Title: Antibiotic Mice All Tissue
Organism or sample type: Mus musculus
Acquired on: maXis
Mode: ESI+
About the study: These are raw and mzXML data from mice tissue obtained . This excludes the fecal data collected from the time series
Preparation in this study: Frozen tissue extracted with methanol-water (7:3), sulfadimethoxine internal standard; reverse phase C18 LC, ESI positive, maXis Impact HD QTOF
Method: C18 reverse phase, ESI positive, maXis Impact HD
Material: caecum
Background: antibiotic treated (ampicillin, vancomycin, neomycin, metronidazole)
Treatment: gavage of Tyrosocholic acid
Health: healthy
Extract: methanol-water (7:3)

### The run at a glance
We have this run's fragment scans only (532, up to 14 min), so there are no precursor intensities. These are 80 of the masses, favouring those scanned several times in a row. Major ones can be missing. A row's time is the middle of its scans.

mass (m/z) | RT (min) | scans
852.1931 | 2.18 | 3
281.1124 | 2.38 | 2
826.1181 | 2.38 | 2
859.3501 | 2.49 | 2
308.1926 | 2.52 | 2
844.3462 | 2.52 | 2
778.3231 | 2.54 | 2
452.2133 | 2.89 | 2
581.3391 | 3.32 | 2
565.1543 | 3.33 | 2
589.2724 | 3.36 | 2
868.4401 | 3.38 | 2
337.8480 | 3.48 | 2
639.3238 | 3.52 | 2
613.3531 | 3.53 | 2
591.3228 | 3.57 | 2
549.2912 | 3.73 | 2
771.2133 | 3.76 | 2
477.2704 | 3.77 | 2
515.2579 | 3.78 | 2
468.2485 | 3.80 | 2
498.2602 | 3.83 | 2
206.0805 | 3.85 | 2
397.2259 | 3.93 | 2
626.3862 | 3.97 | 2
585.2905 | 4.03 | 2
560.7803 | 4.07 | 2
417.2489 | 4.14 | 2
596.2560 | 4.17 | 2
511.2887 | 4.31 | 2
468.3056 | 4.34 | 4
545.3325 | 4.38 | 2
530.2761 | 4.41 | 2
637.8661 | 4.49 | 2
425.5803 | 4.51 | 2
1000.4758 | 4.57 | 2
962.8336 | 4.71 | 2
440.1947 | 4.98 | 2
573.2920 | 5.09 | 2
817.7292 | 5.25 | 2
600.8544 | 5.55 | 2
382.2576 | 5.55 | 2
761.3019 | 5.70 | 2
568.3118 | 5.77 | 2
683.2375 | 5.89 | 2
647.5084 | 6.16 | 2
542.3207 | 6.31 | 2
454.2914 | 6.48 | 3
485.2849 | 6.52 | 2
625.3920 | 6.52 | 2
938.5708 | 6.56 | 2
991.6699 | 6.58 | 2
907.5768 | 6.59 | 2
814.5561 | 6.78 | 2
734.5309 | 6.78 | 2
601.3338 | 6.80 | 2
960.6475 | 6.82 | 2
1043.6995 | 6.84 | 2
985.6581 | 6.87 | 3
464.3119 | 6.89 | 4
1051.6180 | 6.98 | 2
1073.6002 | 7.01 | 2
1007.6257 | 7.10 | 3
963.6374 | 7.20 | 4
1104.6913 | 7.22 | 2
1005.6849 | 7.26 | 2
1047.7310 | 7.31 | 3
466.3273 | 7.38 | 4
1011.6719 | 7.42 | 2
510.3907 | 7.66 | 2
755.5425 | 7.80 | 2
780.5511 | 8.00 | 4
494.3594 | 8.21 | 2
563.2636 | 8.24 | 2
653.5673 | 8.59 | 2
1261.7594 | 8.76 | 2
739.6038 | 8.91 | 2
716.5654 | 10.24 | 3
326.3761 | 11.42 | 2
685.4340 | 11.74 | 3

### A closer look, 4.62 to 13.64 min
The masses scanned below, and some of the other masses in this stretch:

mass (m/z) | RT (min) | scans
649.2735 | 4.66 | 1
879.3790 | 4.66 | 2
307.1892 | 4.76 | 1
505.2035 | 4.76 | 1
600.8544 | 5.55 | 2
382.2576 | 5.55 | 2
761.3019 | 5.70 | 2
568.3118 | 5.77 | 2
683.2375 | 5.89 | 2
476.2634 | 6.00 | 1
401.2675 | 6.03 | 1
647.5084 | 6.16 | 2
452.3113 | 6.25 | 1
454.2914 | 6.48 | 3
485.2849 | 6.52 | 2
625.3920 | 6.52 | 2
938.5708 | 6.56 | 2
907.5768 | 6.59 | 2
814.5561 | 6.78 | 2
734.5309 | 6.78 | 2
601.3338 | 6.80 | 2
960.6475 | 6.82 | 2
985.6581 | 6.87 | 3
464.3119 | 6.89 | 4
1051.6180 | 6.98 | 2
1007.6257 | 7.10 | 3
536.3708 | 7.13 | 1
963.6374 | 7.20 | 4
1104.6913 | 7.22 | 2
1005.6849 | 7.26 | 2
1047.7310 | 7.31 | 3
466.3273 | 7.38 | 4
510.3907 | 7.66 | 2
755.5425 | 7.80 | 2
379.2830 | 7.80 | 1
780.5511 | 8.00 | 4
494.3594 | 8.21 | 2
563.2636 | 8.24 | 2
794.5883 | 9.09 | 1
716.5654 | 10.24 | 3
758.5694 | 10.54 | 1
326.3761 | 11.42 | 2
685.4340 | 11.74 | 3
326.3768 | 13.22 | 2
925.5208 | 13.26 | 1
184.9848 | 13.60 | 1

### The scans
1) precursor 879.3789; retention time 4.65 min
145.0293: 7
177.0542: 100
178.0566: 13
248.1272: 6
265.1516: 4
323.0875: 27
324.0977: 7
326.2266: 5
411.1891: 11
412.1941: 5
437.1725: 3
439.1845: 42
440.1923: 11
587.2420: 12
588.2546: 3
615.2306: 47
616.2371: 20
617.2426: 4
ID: Likely formula C48H54N4O12 ([M+H]+, ion C48H55N4O12+). (p = 0.73).
Annotated peaks: 616.2371 = C31H38NO12+ | 587.2420 = C38H35O6+ | 439.1845 = C24H27N2O6+ | 411.1891 = C23H27N2O5+ | 326.2266 = C13H32N3O6+ | 324.0977 = C17H14N3O4+ | 323.0875 = C14H15N2O7+ | 248.1272 = C14H18NO3+ | 177.0542 = C10H9O3+

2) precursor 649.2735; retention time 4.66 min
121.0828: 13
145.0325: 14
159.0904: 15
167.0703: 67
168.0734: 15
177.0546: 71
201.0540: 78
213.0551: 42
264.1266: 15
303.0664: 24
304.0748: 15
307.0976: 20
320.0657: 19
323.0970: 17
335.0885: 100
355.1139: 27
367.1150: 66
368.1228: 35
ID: Likely formula C35H40N2O10 ([M+H]+, ion C35H41N2O10+). (p = 0.80).
Annotated peaks: 368.1228 = C21H20O6+• | 367.1150 = C21H19O6+ | 355.1139 = C15H19N2O8+ | 335.0885 = C20H15O5+ | 323.0970 = C12H19O10+ | 320.0657 = C19H12O5+• | 307.0976 = C22H13NO+• | 213.0551 = C13H9O3+ | 201.0540 = C12H9O3+ | 177.0546 = C10H9O3+ | 167.0703 = C9H11O3+ | 159.0904 = C10H11N2+
Chance of each structure for C35H40N2O10 [M+H]+: COc1cc(C=CC(=O)NCCCCNC(=O)C=Cc2cc(OC)c3c(c2)C(CO)C(c2cc(OC)c(O)c(OC)c2)O3)ccc1O (in silico) (0.10) | none of these (0.90)

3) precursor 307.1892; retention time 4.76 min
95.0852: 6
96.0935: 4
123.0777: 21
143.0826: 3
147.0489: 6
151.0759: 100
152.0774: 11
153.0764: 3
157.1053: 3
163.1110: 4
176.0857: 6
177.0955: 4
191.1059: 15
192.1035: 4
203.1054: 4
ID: Composition C18H27O4+; not identified further. A better scan would help confirm this.

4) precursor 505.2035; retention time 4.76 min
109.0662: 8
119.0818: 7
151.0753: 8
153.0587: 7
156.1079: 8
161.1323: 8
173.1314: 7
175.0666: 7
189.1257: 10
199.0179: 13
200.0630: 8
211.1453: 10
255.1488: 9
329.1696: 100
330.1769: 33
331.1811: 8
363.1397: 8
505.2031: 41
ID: Best ion formula, uncertain: C24H34NaO10+. A better scan would help confirm this. (p = 0.78).
Annotated peaks: 505.2031 = C24H34NaO10+ precursor | 363.1397 = C17H24NaO7+ | 329.1696 = C18H26NaO4+ | 173.1314 = C13H17+ | 161.1323 = C12H17+ | 151.0753 = C9H11O2+

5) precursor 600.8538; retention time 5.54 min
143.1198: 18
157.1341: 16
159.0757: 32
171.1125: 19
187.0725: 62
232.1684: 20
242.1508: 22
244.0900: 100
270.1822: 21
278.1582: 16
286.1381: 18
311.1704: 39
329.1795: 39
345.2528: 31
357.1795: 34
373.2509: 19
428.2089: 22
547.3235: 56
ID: Low-mass fragments fit 159.0757 C6H11N2O3+. Formula: undetermined. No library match.

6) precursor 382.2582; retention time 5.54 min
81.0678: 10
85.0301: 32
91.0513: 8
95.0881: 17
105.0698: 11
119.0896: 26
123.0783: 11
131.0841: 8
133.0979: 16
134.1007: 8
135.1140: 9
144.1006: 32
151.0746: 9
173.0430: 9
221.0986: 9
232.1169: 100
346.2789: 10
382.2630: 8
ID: Composition C21H36NO5+; not identified further. (p = 0.92).
Annotated peaks: 232.1169 = C10H18NO5+ | 173.0430 = C7H9O5+ | 151.0746 = C9H11O2+ | 131.0841 = C10H11+ | 105.0698 = C8H9+

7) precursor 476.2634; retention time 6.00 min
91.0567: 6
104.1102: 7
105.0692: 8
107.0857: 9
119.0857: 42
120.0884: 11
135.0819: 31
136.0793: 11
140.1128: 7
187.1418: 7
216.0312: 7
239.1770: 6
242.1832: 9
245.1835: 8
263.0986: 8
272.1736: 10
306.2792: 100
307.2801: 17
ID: Low-mass fragments fit 119.0857 C9H11+, 107.0857 C8H11+, 105.0692 C8H9+. Formula: undetermined. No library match.

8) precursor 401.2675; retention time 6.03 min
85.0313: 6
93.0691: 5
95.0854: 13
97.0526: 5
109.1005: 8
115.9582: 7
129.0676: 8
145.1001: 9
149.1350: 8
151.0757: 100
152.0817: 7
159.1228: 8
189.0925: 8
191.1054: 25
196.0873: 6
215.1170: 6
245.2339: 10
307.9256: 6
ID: Composition C25H37O4+; not identified further. (p = 0.97).
Annotated peaks: 191.1054 = C12H15O2+ | 151.0757 = C9H11O2+ | 145.1001 = C11H13+ | 109.1005 = C8H13+ | 95.0854 = C7H11+ | 93.0691 = C7H9+
Chance of each structure for C25H36O4 [M+H]+: 11'-carboxy-gamma-tocotrienol, CC(=CCCC1(C)CCc2cc(O)c(C)c(C)c2O1)CCC=C(C)CCC(=O)O (0.21) | CCOC(=O)C(=CCCC(C)=CCc1cc(OC)ccc1OC)CCC=C(C)C (0.04) | none of these (0.75)

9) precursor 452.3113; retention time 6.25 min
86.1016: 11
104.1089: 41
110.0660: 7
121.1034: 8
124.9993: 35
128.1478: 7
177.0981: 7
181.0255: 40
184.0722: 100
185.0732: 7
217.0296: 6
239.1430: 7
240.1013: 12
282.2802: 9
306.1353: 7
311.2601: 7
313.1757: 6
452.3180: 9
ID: Tentatively the lipid LPC O-14:1 (C22H46NO6P, [M+H]+). (p = 0.57).
Annotated peaks: 313.1757 = C13H30O6P+ | 239.1430 = C17H19O+ | 184.0722 = C5H15NO4P+ | 181.0255 = C5H10O5P+ | 124.9993 = C2H6O4P+

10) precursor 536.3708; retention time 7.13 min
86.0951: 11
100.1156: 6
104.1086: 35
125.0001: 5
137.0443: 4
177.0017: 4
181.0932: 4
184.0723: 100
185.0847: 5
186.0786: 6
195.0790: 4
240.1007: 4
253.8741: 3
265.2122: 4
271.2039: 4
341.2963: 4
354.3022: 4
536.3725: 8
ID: Likely formula C27H54NO7P ([M+H]+, ion C27H55NO7P+). (p = 0.93). Likely class: Glycerophospholipids.
Annotated peaks: 536.3725 = C27H55NO7P+ precursor | 184.0723 = C5H15NO4P+ | 125.0001 = C2H6O4P+
Chance of each structure for C27H54NO7P [M+H]+: CCCCCCC1CC1CCCCCCCCCC(=O)OCC(O)COP(=O)([O-])OCC[N+](C)(C)C (0.13) | none of these (0.87)

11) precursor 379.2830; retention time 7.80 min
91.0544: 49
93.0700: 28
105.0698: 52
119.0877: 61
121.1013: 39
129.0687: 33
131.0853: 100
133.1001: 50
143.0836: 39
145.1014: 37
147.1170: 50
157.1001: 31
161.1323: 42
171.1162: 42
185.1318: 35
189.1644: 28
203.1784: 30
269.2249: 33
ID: Likely formula C23H38O4 ([M+H]+, ion C23H39O4+). (p = 0.93).
Annotated peaks: 269.2249 = C20H29+ | 203.1784 = C15H23+ | 185.1318 = C14H17+ | 171.1162 = C13H15+ | 161.1323 = C12H17+ | 157.1001 = C12H13+ | 147.1170 = C11H15+ | 145.1014 = C11H13+ | 133.1001 = C10H13+ | 131.0853 = C10H11+ | 129.0687 = C10H9+ | 121.1013 = C9H13+ | 105.0698 = C8H9+ | 93.0700 = C7H9+ | 91.0544 = C7H7+

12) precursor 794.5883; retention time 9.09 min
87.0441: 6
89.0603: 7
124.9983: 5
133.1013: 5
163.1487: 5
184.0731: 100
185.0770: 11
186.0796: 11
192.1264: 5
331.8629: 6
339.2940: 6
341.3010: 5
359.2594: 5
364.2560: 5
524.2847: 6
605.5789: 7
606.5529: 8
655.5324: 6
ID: Probably PC 34:0;O2, C42H84NO10P, as [M+H]+. (p = 0.77).
Annotated peaks: 184.0731 = C5H15NO4P+ | 133.1013 = C10H13+ | 87.0441 = C4H7O2+

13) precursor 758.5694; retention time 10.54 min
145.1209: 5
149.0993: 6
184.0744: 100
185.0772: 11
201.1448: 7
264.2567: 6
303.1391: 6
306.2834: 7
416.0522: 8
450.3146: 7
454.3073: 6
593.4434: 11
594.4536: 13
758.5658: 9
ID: Likely formula C42H80NO8P ([M+H]+, ion C42H81NO8P+). (p = 0.90). Likely class: Glycerophospholipids.
Annotated peaks: 758.5658 = C42H81NO8P+ precursor | 454.3073 = C25H45NO4P+ | 145.1209 = C8H17O2+

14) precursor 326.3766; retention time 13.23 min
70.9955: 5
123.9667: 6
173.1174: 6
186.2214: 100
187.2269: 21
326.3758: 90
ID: [M]+ of C22H48N; a weak lead is Didecyl-dimethylammonium, CCCCCCCCCC[N+](C)(C)CCCCCCCCCC or something close to it. (p = 0.68). Likely class: Organonitrogen compounds.
Annotated peaks: 326.3758 = C22H48N+ precursor | 186.2214 = C12H28N+

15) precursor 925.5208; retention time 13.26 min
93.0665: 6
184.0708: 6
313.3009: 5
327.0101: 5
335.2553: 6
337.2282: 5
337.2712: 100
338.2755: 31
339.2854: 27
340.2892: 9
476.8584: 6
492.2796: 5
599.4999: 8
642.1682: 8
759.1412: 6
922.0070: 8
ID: Tentatively the lipid LPE 16:1 (C21H42NO7P, [2M+Na]+). This ion alone may not settle the call. (p = 0.50).
Annotated peaks: 339.2854 = C19H40NaO3+

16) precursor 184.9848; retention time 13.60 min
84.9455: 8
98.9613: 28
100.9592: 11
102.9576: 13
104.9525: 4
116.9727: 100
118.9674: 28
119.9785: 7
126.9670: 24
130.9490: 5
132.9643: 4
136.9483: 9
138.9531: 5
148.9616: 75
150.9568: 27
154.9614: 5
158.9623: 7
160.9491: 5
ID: Likely inorganic or metal-containing ion. (p = 0.80)

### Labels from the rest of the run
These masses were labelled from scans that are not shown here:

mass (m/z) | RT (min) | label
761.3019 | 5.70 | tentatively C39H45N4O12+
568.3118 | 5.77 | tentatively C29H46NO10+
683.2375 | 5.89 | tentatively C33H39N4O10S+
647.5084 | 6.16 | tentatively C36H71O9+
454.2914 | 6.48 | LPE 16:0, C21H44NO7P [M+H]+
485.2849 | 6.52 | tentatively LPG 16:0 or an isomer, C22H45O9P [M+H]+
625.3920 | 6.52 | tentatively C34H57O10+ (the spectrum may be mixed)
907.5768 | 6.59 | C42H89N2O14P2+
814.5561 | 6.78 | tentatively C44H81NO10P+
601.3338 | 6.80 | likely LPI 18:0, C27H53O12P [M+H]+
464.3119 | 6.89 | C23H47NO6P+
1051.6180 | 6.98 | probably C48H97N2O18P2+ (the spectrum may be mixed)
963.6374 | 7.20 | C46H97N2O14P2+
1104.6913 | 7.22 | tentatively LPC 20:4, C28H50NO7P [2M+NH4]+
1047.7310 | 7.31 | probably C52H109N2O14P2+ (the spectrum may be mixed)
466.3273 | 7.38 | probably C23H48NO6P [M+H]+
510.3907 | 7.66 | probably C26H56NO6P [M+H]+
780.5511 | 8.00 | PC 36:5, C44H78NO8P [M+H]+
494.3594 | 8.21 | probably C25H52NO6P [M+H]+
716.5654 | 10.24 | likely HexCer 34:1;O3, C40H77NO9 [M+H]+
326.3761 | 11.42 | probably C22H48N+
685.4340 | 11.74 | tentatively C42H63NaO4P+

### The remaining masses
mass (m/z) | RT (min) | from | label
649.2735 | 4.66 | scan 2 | probably C35H40N2O10 [M+H]+
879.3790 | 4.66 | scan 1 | probably C48H54N4O12 [M+H]+
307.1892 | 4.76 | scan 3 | probably C18H27O4+
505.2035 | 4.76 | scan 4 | tentatively C24H34NaO10+
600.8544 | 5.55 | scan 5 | unassigned
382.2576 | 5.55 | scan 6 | C21H36NO5+
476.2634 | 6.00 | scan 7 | unassigned
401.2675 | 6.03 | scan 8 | C25H37O4+
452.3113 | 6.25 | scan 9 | tentatively LPC O-14:1, C22H46NO6P [M+H]+
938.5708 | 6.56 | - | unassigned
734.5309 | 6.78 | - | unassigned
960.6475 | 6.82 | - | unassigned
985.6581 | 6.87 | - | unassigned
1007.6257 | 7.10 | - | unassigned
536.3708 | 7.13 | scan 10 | probably C27H54NO7P [M+H]+
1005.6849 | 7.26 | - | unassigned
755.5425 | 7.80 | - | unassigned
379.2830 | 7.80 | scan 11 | probably C23H38O4 [M+H]+
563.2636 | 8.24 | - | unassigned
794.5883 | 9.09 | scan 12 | likely PC 34:0;O2, C42H84NO10P [M+H]+
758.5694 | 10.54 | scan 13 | probably C42H80NO8P [M+H]+
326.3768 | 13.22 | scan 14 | tentatively Didecyl-dimethylammonium or an isomer, C22H48N [M]+, usually a lab contaminant
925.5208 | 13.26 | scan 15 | tentatively LPE 16:1, C21H42NO7P [2M+Na]+
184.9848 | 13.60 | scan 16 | probably an inorganic or metal-containing ion